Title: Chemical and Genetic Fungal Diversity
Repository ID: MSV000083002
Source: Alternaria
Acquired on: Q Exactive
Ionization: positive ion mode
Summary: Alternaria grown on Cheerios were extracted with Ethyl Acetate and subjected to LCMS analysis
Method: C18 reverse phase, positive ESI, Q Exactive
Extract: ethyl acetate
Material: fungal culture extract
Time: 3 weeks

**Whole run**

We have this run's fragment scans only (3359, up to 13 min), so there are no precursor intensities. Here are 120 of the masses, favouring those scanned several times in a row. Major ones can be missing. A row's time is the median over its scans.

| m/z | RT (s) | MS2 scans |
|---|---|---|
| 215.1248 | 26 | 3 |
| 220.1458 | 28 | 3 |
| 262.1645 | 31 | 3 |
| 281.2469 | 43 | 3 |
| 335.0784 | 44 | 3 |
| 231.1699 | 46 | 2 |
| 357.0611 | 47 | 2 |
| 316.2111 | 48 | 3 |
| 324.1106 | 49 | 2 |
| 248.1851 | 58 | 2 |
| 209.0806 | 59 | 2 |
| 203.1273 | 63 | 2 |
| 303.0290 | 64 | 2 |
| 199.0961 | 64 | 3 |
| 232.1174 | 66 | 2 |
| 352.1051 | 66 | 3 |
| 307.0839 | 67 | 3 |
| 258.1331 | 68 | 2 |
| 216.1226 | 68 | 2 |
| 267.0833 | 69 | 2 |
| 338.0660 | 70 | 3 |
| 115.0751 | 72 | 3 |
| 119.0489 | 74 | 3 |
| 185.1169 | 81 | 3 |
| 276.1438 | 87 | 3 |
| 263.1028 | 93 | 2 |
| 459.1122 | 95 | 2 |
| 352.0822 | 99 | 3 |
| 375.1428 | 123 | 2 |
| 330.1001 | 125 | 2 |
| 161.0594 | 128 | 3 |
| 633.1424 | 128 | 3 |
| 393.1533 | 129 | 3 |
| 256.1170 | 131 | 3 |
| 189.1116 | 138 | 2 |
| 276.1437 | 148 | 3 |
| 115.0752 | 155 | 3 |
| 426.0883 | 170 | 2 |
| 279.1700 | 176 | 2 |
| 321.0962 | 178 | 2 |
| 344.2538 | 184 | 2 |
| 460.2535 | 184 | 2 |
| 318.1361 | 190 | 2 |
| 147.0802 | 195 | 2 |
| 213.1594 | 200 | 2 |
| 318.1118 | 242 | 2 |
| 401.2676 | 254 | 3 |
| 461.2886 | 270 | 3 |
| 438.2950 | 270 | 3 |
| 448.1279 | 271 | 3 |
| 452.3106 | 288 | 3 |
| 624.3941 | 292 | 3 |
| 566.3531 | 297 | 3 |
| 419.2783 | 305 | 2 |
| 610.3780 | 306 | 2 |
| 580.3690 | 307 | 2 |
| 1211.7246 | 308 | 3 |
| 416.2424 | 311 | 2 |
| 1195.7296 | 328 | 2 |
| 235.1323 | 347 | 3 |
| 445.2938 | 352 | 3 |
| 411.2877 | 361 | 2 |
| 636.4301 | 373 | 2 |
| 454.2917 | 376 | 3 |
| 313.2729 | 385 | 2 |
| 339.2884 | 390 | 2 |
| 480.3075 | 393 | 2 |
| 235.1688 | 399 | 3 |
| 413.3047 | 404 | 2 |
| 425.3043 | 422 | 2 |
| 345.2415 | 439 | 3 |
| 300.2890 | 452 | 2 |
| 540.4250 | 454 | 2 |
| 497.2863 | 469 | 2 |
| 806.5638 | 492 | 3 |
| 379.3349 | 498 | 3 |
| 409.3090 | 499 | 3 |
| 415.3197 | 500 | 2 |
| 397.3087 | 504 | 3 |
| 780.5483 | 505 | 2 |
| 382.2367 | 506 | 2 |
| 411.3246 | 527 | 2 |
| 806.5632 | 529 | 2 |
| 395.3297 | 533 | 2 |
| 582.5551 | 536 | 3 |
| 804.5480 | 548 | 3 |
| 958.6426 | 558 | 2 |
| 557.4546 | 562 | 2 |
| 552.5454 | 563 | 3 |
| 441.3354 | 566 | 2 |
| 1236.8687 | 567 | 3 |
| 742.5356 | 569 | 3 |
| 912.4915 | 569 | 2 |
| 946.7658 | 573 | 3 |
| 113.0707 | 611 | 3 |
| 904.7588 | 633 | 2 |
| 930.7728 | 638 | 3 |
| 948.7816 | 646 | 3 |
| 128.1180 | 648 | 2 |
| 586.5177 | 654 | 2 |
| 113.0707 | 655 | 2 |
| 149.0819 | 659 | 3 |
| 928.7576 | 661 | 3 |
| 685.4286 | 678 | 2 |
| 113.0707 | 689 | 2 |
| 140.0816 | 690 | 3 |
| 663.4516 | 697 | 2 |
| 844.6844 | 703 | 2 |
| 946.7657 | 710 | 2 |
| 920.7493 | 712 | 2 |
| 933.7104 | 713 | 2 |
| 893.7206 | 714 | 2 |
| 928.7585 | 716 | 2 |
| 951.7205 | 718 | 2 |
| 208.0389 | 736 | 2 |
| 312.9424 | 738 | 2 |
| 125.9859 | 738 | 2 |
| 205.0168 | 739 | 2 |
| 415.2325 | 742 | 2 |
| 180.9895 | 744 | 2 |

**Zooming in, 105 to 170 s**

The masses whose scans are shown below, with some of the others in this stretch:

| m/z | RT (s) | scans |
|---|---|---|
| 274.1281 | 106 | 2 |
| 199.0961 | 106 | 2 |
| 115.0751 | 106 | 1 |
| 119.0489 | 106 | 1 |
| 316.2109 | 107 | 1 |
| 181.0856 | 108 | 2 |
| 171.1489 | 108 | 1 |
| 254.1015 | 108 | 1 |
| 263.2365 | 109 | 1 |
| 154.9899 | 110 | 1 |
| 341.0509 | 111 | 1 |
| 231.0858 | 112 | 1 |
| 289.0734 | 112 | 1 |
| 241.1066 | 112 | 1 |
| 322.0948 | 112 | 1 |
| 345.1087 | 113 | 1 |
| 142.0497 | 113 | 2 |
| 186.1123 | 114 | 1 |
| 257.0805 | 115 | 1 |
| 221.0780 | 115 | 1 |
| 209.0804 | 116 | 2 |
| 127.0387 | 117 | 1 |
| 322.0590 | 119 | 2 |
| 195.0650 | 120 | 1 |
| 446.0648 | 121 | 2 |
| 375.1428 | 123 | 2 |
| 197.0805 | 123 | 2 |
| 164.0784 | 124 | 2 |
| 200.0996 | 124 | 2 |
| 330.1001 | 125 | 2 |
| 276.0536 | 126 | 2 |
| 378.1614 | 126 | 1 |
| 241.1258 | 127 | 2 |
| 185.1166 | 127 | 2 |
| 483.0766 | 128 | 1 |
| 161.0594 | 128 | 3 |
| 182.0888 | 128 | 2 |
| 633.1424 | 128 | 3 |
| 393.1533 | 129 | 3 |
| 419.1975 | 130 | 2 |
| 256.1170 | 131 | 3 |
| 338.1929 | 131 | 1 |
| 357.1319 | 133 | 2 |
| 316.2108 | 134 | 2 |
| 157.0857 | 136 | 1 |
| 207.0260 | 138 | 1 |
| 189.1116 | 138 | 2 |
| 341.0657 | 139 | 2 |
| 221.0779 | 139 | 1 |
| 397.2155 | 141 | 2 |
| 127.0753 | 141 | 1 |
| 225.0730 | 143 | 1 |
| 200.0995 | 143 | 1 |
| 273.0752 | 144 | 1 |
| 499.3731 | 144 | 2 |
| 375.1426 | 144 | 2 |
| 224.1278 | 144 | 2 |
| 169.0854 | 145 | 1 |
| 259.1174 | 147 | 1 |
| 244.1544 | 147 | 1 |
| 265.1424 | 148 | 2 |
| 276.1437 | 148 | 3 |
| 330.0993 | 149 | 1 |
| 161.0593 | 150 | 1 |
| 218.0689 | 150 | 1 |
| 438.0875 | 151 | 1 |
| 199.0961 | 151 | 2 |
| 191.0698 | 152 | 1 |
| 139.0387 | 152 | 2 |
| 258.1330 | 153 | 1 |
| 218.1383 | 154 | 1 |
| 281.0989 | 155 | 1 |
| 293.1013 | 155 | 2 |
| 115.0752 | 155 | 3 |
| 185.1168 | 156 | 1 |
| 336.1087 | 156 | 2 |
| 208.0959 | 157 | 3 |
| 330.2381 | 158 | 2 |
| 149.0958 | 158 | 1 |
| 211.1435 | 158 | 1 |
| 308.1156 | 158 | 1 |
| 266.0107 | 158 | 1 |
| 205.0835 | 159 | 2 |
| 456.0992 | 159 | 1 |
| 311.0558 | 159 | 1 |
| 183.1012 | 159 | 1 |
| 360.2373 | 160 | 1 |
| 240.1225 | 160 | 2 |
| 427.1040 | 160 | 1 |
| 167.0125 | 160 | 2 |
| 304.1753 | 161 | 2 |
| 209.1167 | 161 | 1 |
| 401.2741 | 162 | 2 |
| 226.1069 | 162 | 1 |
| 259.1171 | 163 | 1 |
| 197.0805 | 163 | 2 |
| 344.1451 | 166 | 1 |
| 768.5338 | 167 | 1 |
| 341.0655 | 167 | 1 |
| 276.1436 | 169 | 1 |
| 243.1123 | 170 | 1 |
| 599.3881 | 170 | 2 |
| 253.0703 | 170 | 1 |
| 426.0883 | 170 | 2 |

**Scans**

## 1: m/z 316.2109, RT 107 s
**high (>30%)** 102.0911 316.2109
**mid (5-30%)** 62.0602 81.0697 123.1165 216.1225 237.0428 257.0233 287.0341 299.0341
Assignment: [M+H]+ of C16H29NO5; a weak lead is COC(=O)CCC(=O)OCCN1C(C)(C)CC(O)CC1(C)C or something close to it. Confidence 0.50.
Peak formulas, by exact mass:
  316.2109 C16H30NO5+ precursor
  216.1225 C10H18NO4+
  123.1165 C9H15+
  102.0911 C5H12NO+
  81.0697 C6H9+
  62.0602 C2H8NO+
Possible structures for C16H29NO5 [M+H]+ (probability):
  0.12 COC(=O)CCC(=O)OCCN1C(C)(C)CC(O)CC1(C)C
  0.03 C=C(CC(=O)OC)OOCCN1C(C)(C)CC(O)CC1(C)C
  0.85 other

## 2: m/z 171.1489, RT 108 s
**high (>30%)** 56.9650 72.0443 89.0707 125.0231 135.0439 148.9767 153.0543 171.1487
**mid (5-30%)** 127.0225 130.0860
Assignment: Best ion formula, uncertain: C9H19N2O+. Some main peaks are unassigned, so the spectrum may be mixed.

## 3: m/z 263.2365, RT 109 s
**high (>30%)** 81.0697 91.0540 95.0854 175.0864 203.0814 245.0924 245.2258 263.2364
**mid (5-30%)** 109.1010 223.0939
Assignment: Losses from the precursor: H2O to 245.2258. Low-mass fragments fit 109.1010 C8H13+, 95.0854 C7H11+, 91.0540 C7H7+, 81.0697 C6H9+. Possible markers: 91.0540 (benzyl or tropylium).

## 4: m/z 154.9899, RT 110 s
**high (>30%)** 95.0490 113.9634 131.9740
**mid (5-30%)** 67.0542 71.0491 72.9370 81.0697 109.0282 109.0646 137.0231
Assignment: Likely iron adduct ion: FeC4H7N2O+. A better scan would help confirm this. Confidence 0.91.

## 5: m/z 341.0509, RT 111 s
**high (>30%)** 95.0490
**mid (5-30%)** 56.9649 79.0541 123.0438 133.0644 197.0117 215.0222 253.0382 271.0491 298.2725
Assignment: Low-mass fragments fit 123.0438 C7H7O2+, 95.0490 C6H7O+, 79.0541 C6H7+.

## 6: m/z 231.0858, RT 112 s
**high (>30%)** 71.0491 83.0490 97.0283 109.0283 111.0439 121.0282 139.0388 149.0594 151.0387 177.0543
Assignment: Losses from the precursor: 3 H2O to 177.0543. Low-mass fragments fit 139.0388 C7H7O3+, 111.0439 C6H7O2+, 109.0283 C6H5O2+, 97.0283 C5H5O2+, 83.0490 C5H7O+, 71.0491 C4H7O+.

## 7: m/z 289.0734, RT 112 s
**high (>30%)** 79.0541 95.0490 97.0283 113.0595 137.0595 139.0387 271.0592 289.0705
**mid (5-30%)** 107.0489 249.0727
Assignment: Formula candidates: C15H14ClN2O2+, score 0.71. The first would be C15H13ClN2O2 as [M+H]+. If C15H14ClN2O2+: peaks explained: 137.0595 C8H9O2+, 113.0595 C6H9O2+, 107.0489 C7H7O+, 97.0283 C5H5O2+, 95.0490 C6H7O+, 79.0541 C6H7+.

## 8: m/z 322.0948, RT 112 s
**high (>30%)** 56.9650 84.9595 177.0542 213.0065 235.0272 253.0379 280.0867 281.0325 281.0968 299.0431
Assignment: C12H20NO7S+; most likely C12H16O7S as [M+NH4]+. No structure assigned. Confidence 0.86.
Peak formulas, by exact mass:
  253.0379 C8H13O7S+ loss of C4H7N
  235.0272 C8H11O6S+ loss of C4H9NO
  213.0065 C5H9O7S+
  177.0542 C10H9O3+

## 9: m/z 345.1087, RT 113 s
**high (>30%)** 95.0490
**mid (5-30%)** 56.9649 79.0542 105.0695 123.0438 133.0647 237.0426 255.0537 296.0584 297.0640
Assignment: Likely metal adduct ion. Confidence 0.52.

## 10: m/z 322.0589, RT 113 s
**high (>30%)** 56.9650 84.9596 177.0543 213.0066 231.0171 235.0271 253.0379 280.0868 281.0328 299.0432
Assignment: Likely calcium adduct ion: CaC13H16NO6+. Confidence 0.55.

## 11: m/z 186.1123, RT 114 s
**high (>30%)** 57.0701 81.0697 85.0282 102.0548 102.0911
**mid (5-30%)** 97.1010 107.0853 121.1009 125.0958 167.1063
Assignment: C9H16NO3+; most likely C9H15NO3 as [M+H]+. No structure assigned. Confidence 0.81.
Peak formulas, by exact mass:
  125.0958 C8H13O+ loss of CH3NO2
  107.0853 C8H11+ loss of CH5NO3
  102.0911 C5H12NO+ loss of C4H4O2
  102.0548 C4H8NO2+ loss of C5H8O
  97.1010 C7H13+ loss of C2H3NO3
  85.0282 C4H5O2+
  81.0697 C6H9+
  57.0701 C4H9+
Possible structures for C9H15NO3 [M+H]+ (probability):
  0.07 CC(=O)CC(=O)NC(=O)CC(C)C (in silico)
  0.06 2-methyl-N-(3-oxobutanoyl)butanamide, CCC(C)C(=O)NC(=O)CC(C)=O
  0.04 N-(3-oxobutanoyl)pentanamide, CCCCC(=O)NC(=O)CC(C)=O
  0.83 other

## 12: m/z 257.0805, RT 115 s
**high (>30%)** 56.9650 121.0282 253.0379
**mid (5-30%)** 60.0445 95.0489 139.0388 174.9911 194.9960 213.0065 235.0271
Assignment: C15H13O4+; most likely C15H12O4 as [M+H]+. No structure assigned. Confidence 0.77.
Peak formulas, by exact mass:
  139.0388 C7H7O3+
  121.0282 C7H5O2+
  95.0489 C6H7O+

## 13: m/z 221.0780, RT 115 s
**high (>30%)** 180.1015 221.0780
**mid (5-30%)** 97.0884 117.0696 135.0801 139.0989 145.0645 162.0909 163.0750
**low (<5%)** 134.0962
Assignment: Low-mass fragments fit 135.0801 C9H11O+.

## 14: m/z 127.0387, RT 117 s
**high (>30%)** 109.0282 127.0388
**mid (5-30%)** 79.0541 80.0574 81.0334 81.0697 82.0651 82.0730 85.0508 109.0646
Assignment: Ion formula C6H7O3+; adduct and structure open.

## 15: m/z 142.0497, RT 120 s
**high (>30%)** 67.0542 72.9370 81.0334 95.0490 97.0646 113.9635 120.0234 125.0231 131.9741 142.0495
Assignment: Ion formula C6H8NO3+; adduct and structure open.

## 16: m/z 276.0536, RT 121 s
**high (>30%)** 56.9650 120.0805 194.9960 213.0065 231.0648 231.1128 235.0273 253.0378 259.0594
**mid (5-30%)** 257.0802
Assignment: Likely metal adduct ion. Confidence 0.65.

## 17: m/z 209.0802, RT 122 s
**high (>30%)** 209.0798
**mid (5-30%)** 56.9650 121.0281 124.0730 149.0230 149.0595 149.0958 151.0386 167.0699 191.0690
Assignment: Formula candidates: C11H13O4+, score 0.83. If C11H13O4+: assigned product ions: 191.0690 C11H11O3+, 167.0699 C9H11O3+, 151.0386 C8H7O3+, 149.0595 C9H9O2+, 149.0230 C8H5O3+, 121.0281 C7H5O2+. Losses from the precursor: H2O to 191.0690, C2H2O to 167.0699, C2H4O2 to 149.0595.

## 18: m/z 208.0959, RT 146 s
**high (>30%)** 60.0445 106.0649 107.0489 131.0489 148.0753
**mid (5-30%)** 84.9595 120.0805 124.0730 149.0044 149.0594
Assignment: Likely 3-acetamido-3-phenylpropanoic acid, CC(=O)NC(CC(=O)O)c1ccccc1 (C11H13NO3, [M+H]+). Confidence 0.70.
Peak formulas, by exact mass:
  149.0594 C9H9O2+ loss of C2H5NO
  148.0753 C9H10NO+ loss of C2H4O2
  131.0489 C9H7O+ loss of C2H7NO2
  120.0805 C8H10N+ loss of C3H4O3
  107.0489 C7H7O+
  106.0649 C7H8N+
  60.0445 C2H6NO+
Possible structures for C11H13NO3 [M+H]+ (probability):
  0.70 3-acetamido-3-phenylpropanoic acid, CC(=O)NC(CC(=O)O)c1ccccc1
  0.30 other

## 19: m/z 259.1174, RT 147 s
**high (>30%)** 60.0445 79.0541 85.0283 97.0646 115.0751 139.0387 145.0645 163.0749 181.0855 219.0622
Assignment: C12H19O6+; most likely C12H18O6 as [M+H]+. No structure assigned. Confidence 0.93.
Peak formulas, by exact mass:
  181.0855 C10H13O3+ loss of C2H6O3
  163.0749 C10H11O2+
  145.0645 C10H9O+
  139.0387 C7H7O3+
  115.0751 C6H11O2+
  97.0646 C6H9O+
  85.0283 C4H5O2+
  79.0541 C6H7+

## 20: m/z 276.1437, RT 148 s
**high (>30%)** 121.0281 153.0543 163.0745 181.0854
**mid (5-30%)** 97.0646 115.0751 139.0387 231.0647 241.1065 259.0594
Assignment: Comes out with scan 19, and together they fit one molecule, C12H18O6, as [M+H]+ there and [M+NH4]+ here. So this ion is probably C12H22NO6+.
Peak formulas, by exact mass:
  241.1065 C12H17O5+ loss of H2O + NH3
  181.0854 C10H13O3+
  163.0745 C10H11O2+
  139.0387 C7H7O3+
  121.0281 C7H5O2+
  115.0751 C6H11O2+
  97.0646 C6H9O+

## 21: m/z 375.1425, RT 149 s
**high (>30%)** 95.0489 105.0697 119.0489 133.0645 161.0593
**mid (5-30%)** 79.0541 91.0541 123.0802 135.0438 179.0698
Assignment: Best ion formula, uncertain: C20H23O7+. Confidence 0.81.
Peak formulas, by exact mass:
  179.0698 C10H11O3+
  161.0593 C10H9O2+
  135.0438 C8H7O2+
  133.0645 C9H9O+
  123.0802 C8H11O+
  119.0489 C8H7O+
  105.0697 C8H9+
  95.0489 C6H7O+
  91.0541 C7H7+
  79.0541 C6H7+

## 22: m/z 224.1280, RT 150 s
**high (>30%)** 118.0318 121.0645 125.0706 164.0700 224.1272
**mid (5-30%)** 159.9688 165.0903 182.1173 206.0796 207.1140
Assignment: Best ion formula, uncertain: C12H18NO3+. A better scan would help confirm this. Confidence 0.87.
Peak formulas, by exact mass:
  224.1272 C12H18NO3+ precursor
  182.1173 C10H16NO2+ loss of C2H2O
  165.0903 C10H13O2+ loss of C2H5NO
  164.0700 C9H10NO2+ loss of C3H8O
  121.0645 C8H9O+

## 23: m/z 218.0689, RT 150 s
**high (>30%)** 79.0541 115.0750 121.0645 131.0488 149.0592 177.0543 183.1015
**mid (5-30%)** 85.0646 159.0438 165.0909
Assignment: Low-mass fragments fit 115.0750 C6H11O2+, 85.0646 C5H9O+, 79.0541 C6H7+.

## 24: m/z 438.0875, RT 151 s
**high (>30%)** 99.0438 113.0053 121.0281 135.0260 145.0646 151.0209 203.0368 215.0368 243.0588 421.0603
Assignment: Formula candidates: C19H21ClN3O5S+, score 0.56; C16H24NO9S2+, score 0.40. If C19H21ClN3O5S+: fragment formulas: 421.0603 C19H18ClN2O5S+, 243.0588 C13H11N2OS+, 151.0209 C8H7OS+, 145.0646 C10H9O+, 135.0260 C8H7S+, 121.0281 C7H5O2+, 113.0053 C5H5OS+, 99.0438 C5H7O2+. Losses from the precursor: NH3 to 421.0603.

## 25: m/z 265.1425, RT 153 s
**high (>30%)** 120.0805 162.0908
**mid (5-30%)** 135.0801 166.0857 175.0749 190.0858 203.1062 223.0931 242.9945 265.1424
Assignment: Low-mass fragments fit 135.0801 C9H11O+, 120.0805 C8H10N+. Possible markers: 120.0805 (phenylalanine immonium).

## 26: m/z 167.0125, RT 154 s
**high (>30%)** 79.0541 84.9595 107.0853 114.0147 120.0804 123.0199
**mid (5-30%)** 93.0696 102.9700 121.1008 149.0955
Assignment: Likely inorganic or metal-containing ion. A better scan would help confirm this. Confidence 0.78.

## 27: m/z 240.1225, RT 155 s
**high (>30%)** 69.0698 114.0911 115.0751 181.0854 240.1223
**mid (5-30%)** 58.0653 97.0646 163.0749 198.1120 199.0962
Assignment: C12H18NO4+; most likely C12H17NO4 as [M+H]+. No structure assigned. Confidence 0.75.
Peak formulas, by exact mass:
  240.1223 C12H18NO4+ precursor
  199.0962 C10H15O4+ loss of C2H3N
  198.1120 C10H16NO3+ loss of C2H2O
  181.0854 C10H13O3+ loss of C2H5NO
  163.0749 C10H11O2+ loss of C2H7NO2
  115.0751 C6H11O2+
  114.0911 C6H12NO+
  97.0646 C6H9O+
  69.0698 C5H9+
  58.0653 C3H8N+

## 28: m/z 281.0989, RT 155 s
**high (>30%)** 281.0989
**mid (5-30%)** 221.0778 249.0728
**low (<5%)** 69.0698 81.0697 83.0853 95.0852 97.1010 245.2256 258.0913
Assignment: C12H18NaO6+; most likely C12H18O6 as [M+Na]+. No structure assigned. Confidence 0.93.
Peak formulas, by exact mass:
  281.0989 C12H18NaO6+ precursor
  249.0728 C11H14NaO5+ loss of CH4O
  221.0778 C10H14NaO4+ loss of C2H4O2
  97.1010 C7H13+
  95.0852 C7H11+
  83.0853 C6H11+
  81.0697 C6H9+
  69.0698 C5H9+

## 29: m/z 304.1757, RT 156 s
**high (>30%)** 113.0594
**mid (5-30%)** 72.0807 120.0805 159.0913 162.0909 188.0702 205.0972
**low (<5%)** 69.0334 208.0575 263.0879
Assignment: [M+NH4]+ of C14H22O6; best candidate, uncertain: C=C(C)C(=O)OCCOCCOCCOC(=O)C(=C)C. Confidence 0.68.
Peak formulas, by exact mass:
  188.0702 C11H10NO2+
  162.0909 C10H12NO+
  113.0594 C6H9O2+
  69.0334 C4H5O+
Possible structures for C14H22O6 [M+NH4]+ (probability):
  0.68 C=C(C)C(=O)OCCOCCOCCOC(=O)C(=C)C
  0.32 other

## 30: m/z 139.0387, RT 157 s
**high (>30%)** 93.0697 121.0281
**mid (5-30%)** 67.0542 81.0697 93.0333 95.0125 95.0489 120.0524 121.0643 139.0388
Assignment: C7H7O3+; most likely C7H6O3 as [M+H]+. No structure assigned. Confidence 0.77.
Peak formulas, by exact mass:
  139.0388 C7H7O3+ precursor
  121.0281 C7H5O2+ loss of H2O
  95.0489 C6H7O+ loss of CO2
  95.0125 C5H3O2+ loss of C2H4O
  93.0333 C6H5O+ loss of CH2O2
  67.0542 C5H7+ loss of C2O3
Possible structures for C7H6O3 [M+H]+ (probability):
  0.13 3-(furan-2-yl)prop-2-enoic acid, O=C(O)C=Cc1ccco1
  0.05 5-(2-oxopropylidene)furan-2-one, CC(=O)C=C1C=CC(=O)O1
  0.82 other

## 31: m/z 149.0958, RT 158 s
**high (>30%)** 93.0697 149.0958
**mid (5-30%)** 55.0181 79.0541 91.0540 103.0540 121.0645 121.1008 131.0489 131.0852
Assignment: Ion formula C10H13O+; adduct and structure open. Confidence 1.00.
Peak formulas, by exact mass:
  149.0958 C10H13O+ precursor
  131.0852 C10H11+ loss of H2O
  121.1008 C9H13+ loss of CO
  121.0645 C8H9O+ loss of C2H4
  103.0540 C8H7+ loss of C2H6O
  93.0697 C7H9+ loss of C3H4O
  91.0540 C7H7+ loss of C3H6O
  79.0541 C6H7+ loss of C4H6O
  55.0181 C3H3O+ loss of C7H10

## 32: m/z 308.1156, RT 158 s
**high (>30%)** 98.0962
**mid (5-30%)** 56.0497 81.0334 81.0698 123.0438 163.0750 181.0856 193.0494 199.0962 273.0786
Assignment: Formula candidates: C12H22NO6S+, score 0.68; C15H19ClN3O2+, score 0.09. The first would be C12H21NO6S as [M+H]+. If C12H22NO6S+: assigned ions: 273.0786 C12H17O5S+, 199.0962 C10H15O4+, 193.0494 C10H9O4+, 181.0856 C10H13O3+, 163.0750 C10H11O2+, 123.0438 C7H7O2+, 98.0962 C6H12N+, 81.0698 C6H9+, 81.0334 C5H5O+, 56.0497 C3H6N+.

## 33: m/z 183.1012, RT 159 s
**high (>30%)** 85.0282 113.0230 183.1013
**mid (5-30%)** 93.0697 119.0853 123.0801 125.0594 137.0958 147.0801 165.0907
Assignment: Ion formula C10H15O3+; adduct and structure open. Confidence 1.00.
Peak formulas, by exact mass:
  183.1013 C10H15O3+ precursor
  165.0907 C10H13O2+ loss of H2O
  147.0801 C10H11O+ loss of 2 H2O
  137.0958 C9H13O+ loss of CH2O2
  125.0594 C7H9O2+ loss of C3H6O
  123.0801 C8H11O+ loss of C2H4O2
  119.0853 C9H11+ loss of CH2O2 + H2O
  113.0230 C5H5O3+ loss of C5H10
  93.0697 C7H9+ loss of C3H6O3
  85.0282 C4H5O2+ loss of C6H10O

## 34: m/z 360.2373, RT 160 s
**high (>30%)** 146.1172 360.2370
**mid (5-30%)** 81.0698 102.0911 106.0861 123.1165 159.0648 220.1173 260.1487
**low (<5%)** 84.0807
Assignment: C18H34NO6+; most likely C18H33NO6 as [M+H]+. No structure assigned. Confidence 0.95.
Peak formulas, by exact mass:
  360.2370 C18H34NO6+ precursor
  260.1487 C12H22NO5+
  220.1173 C9H18NO5+
  159.0648 C7H11O4+
  146.1172 C7H16NO2+
  123.1165 C9H15+
  106.0861 C4H12NO2+
  102.0911 C5H12NO+
  84.0807 C5H10N+
  81.0698 C6H9+
Possible structures for C18H33NO6 [M+H]+ (probability):
  0.04 COC(=O)CCC(=O)OC1CC(C)(C)N(OCC(C)(C)O)C(C)(C)C1
  0.03 CC(C)(O)CON1C(C)(C)CC(OC(=O)CCCC(=O)O)CC1(C)C
  0.03 CC1(C)CC(O)CC(C)(C)N1CCOCCOC(=O)CCCC(=O)O (in silico)
  0.90 other

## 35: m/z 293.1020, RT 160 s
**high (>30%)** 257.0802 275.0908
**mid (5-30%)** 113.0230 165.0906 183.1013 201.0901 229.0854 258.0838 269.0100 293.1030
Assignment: Likely Altenuene, COc1cc(O)c2c(c1)C1=CC(O)C(O)CC1(C)OC2=O (C15H16O6, [M+H]+). Confidence 0.85.
Peak formulas, by exact mass:
  293.1030 C15H17O6+ precursor
  275.0908 C15H15O5+ loss of H2O
  257.0802 C15H13O4+ loss of 2 H2O
  229.0854 C14H13O3+ loss of CH2O2 + H2O
  201.0901 C13H13O2+ loss of C2H4O4
  165.0906 C10H13O2+
  113.0230 C5H5O3+
Possible structures for C15H16O6 [M+H]+ (probability):
  0.85 Altenuene, COc1cc(O)c2c(c1)C1=CC(O)C(O)CC1(C)OC2=O
  0.15 other

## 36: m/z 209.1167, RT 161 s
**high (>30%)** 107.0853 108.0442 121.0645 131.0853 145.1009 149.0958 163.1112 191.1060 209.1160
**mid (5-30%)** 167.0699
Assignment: Precursor ion composition C12H17O3+; no structure assigned.
Peak formulas, by exact mass:
  209.1160 C12H17O3+ precursor
  191.1060 C12H15O2+ loss of H2O
  167.0699 C9H11O3+ loss of C3H6
  163.1112 C11H15O+ loss of CH2O2
  149.0958 C10H13O+ loss of C2H4O2
  145.1009 C11H13+ loss of CH2O2 + H2O
  131.0853 C10H11+ loss of C2H6O3
  121.0645 C8H9O+ loss of C4H8O2
  107.0853 C8H11+

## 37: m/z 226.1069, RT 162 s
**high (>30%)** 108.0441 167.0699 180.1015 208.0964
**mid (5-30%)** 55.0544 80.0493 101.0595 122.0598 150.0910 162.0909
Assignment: C11H16NO4+; most likely C11H15NO4 as [M+H]+. No structure assigned. Confidence 0.98.
Peak formulas, by exact mass:
  208.0964 C11H14NO3+ loss of H2O
  180.1015 C10H14NO2+ loss of CH2O2
  167.0699 C9H11O3+ loss of C2H5NO
  162.0909 C10H12NO+ loss of CH2O2 + H2O
  150.0910 C9H12NO+ loss of C2H4O3
  122.0598 C7H8NO+
  108.0441 C6H6NO+
  101.0595 C5H9O2+
  80.0493 C5H6N+
  55.0544 C4H7+
Possible structures for C11H15NO4 [M+H]+ (probability):
  0.11 5-[2-formyl-5-(hydroxymethyl)pyrrol-1-yl]pentanoic acid, O=Cc1ccc(CO)n1CCCCC(=O)O (in silico)
  0.89 other

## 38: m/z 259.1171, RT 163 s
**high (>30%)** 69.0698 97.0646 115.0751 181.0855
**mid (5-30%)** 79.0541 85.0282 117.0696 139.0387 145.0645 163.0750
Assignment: C12H19O6+; most likely C12H18O6 as [M+H]+. No structure assigned. Confidence 0.93.
Peak formulas, by exact mass:
  181.0855 C10H13O3+ loss of C2H6O3
  163.0750 C10H11O2+
  145.0645 C10H9O+
  139.0387 C7H7O3+
  117.0696 C9H9+
  115.0751 C6H11O2+
  97.0646 C6H9O+
  85.0282 C4H5O2+
  79.0541 C6H7+
  69.0698 C5H9+

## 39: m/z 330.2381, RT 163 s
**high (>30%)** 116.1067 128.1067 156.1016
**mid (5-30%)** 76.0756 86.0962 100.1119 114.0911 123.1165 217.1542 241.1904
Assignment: C16H32N3O4+; most likely C16H31N3O4 as [M+H]+. No structure assigned. Confidence 0.76.
Peak formulas, by exact mass:
  241.1904 C13H25N2O2+ loss of C3H7NO2
  217.1542 C10H21N2O3+
  156.1016 C8H14NO2+
  128.1067 C7H14NO+
  123.1165 C9H15+
  116.1067 C6H14NO+
  114.0911 C6H12NO+
  100.1119 C6H14N+
  86.0962 C5H12N+
  76.0756 C3H10NO+

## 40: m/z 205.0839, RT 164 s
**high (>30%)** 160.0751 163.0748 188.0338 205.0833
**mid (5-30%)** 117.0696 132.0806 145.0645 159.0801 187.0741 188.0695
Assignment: Losses from the precursor: H2O to 187.0741. Low-mass fragments fit 132.0806 C9H10N+, 117.0696 C9H9+.

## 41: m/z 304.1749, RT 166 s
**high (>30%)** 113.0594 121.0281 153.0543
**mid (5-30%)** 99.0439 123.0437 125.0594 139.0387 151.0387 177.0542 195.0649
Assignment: C14H26NO6+; most likely C14H22O6 as [M+NH4]+. No structure assigned. Confidence 0.98.
Peak formulas, by exact mass:
  153.0543 C8H9O3+
  151.0387 C8H7O3+
  139.0387 C7H7O3+
  125.0594 C7H9O2+
  123.0437 C7H7O2+
  121.0281 C7H5O2+
  113.0594 C6H9O2+
  99.0439 C5H7O2+

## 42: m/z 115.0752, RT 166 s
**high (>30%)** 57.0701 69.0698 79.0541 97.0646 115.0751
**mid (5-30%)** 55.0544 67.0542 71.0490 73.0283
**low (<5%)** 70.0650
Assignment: Ion formula C6H11O2+; adduct and structure open. Confidence 1.00.
Peak formulas, by exact mass:
  115.0751 C6H11O2+ precursor
  97.0646 C6H9O+ loss of H2O
  79.0541 C6H7+ loss of 2 H2O
  73.0283 C3H5O2+ loss of C3H6
  71.0490 C4H7O+ loss of C2H4O
  69.0698 C5H9+ loss of CH2O2
  67.0542 C5H7+ loss of CH4O2
  57.0701 C4H9+ loss of C2H2O2
  55.0544 C4H7+ loss of C2H4O2

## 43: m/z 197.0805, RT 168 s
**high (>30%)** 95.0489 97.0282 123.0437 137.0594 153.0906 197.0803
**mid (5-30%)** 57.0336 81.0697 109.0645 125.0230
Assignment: Ion formula C10H13O4+; adduct and structure open. Confidence 1.00.
Peak formulas, by exact mass:
  197.0803 C10H13O4+ precursor
  153.0906 C9H13O2+ loss of CO2
  137.0594 C8H9O2+ loss of C2H4O2
  125.0230 C6H5O3+ loss of C4H8O
  123.0437 C7H7O2+ loss of C3H6O2
  109.0645 C7H9O+ loss of C3H4O3
  97.0282 C5H5O2+
  95.0489 C6H7O+
  81.0697 C6H9+
  57.0336 C3H5O+

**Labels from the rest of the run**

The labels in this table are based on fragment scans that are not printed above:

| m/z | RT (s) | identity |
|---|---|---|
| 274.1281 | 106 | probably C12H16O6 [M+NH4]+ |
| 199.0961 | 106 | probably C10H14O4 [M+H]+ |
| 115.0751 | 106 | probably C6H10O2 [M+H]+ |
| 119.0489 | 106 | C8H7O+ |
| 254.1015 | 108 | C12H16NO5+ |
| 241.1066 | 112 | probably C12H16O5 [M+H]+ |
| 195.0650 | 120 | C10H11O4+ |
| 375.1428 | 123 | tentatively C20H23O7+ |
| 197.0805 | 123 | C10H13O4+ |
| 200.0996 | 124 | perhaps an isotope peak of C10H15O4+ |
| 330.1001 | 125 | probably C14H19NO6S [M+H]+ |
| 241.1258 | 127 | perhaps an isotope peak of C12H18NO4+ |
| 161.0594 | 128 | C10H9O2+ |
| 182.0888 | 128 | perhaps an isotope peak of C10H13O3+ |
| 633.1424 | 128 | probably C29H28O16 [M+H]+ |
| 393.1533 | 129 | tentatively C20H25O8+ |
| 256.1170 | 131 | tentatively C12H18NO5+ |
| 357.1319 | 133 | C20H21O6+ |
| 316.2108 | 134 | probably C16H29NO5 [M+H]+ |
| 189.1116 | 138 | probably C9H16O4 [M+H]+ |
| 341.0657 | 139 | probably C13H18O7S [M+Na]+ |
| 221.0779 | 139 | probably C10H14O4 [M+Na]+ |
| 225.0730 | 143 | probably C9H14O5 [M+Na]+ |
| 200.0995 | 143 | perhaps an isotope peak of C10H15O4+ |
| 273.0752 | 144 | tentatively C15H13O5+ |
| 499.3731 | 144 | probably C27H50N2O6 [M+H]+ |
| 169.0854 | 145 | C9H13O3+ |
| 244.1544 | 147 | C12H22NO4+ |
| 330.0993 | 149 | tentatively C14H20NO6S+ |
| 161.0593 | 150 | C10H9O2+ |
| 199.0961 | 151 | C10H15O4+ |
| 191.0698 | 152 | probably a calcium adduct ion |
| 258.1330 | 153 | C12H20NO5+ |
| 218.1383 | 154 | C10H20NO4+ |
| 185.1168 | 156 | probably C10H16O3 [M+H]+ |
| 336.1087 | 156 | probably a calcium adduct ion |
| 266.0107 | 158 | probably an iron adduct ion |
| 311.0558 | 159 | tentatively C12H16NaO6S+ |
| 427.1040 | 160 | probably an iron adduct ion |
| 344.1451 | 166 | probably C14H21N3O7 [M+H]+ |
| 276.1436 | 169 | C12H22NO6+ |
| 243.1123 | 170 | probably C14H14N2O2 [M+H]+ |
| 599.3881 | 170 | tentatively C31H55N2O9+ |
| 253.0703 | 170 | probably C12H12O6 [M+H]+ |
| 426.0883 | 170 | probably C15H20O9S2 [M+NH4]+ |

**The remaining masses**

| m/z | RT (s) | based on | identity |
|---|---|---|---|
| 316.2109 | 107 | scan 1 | tentatively COC(=O)CCC(=O)OCCN1C(C)(C)CC(O)CC1(C)C or an isomer, C16H29NO5 [M+H]+, usually a lab contaminant |
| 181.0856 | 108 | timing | probably [M+H-H2O]+ of the molecule that gives 199.0961 (C10H14O4) |
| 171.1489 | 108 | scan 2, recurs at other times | tentatively C9H19N2O+ (the spectrum may be mixed) (perhaps background, or a peak's tail) |
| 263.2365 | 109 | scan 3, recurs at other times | unlabelled (perhaps background, or a peak's tail) |
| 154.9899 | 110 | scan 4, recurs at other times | probably an iron adduct ion (perhaps background, or a peak's tail) |
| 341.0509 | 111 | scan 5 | unlabelled |
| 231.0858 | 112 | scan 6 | unlabelled |
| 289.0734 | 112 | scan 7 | unlabelled |
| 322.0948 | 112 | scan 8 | probably C12H16O7S [M+NH4]+ |
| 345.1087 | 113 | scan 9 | probably a metal adduct ion |
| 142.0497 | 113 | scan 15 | probably C6H8NO3+ |
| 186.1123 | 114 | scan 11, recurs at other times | probably C9H15NO3 [M+H]+ (perhaps background, or a peak's tail) |
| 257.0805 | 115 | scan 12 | probably C15H12O4 [M+H]+ |
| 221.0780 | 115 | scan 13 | unlabelled |
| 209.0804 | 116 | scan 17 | unlabelled |
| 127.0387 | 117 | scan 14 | probably C6H7O3+ |
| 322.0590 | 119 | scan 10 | probably a calcium adduct ion |
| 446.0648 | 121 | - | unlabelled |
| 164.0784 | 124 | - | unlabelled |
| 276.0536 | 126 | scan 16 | probably a metal adduct ion |
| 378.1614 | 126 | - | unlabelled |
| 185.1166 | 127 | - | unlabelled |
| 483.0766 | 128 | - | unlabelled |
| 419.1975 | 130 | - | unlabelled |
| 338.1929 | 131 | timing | probably [M+Na]+ of the molecule that gives 316.2108 (C16H29NO5) |
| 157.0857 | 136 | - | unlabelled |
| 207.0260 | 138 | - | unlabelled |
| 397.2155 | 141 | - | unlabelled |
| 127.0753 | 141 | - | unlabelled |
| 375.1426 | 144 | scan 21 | tentatively C20H23O7+ |
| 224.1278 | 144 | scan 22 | tentatively C12H18NO3+ |
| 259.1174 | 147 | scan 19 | probably C12H18O6 [M+H]+ |
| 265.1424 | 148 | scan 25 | unlabelled |
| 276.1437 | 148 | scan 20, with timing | probably [M+NH4]+ of the molecule that gives 259.1174 (C12H18O6) |
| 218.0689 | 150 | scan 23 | unlabelled |
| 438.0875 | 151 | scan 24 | unlabelled |
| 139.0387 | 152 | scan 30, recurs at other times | probably C7H6O3 [M+H]+ (perhaps background, or a peak's tail) |
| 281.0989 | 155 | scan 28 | probably C12H18O6 [M+Na]+ |
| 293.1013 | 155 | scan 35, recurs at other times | likely Altenuene, C15H16O6 [M+H]+ (perhaps background, or a peak's tail) |
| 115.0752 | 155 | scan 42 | C6H11O2+ |
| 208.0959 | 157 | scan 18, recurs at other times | likely 3-acetamido-3-phenylpropanoic acid, C11H13NO3 [M+H]+ (perhaps background, or a peak's tail) |
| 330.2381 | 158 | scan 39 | probably C16H31N3O4 [M+H]+ |
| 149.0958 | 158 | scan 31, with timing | probably [M+H-2H2O]+ of the molecule that gives 185.1168 (C10H16O3) |
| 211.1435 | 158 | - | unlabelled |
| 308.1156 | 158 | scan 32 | unlabelled |
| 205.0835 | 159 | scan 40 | unlabelled |
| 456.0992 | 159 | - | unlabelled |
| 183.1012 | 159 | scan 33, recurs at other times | C10H15O3+ (perhaps background, or a peak's tail) |
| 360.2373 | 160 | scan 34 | probably C18H33NO6 [M+H]+ |
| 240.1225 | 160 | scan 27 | probably C12H17NO4 [M+H]+ |
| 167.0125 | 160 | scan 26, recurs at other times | probably an inorganic or metal-containing ion (perhaps background, or a peak's tail) |
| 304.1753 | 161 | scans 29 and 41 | tentatively C=C(C)C(=O)OCCOCCOCCOC(=O)C(=C)C, C14H22O6 [M+NH4]+, usually a lab contaminant |
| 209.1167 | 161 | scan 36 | C12H17O3+ |
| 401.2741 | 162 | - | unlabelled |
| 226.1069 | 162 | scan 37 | probably C11H15NO4 [M+H]+ |
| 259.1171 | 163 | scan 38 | probably C12H18O6 [M+H]+ |
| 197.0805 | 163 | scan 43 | C10H13O4+ |
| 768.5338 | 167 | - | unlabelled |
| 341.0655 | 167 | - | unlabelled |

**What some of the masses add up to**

- At 106 s, 2 masses probably come from one molecule, C10H14O4: 199.0961 [M+H]+ and 181.0856 [M+H-H2O]+.
- At 134 s, 2 masses probably come from one molecule, C16H29NO5: 316.2108 [M+H]+ and 338.1929 [M+Na]+.
- At 147 s, 2 masses probably come from one molecule, C12H18O6: 259.1174 [M+H]+ and 276.1437 [M+NH4]+.
- At 156 s, 2 masses probably come from one molecule, C10H16O3: 185.1168 [M+H]+ and 149.0958 [M+H-2H2O]+.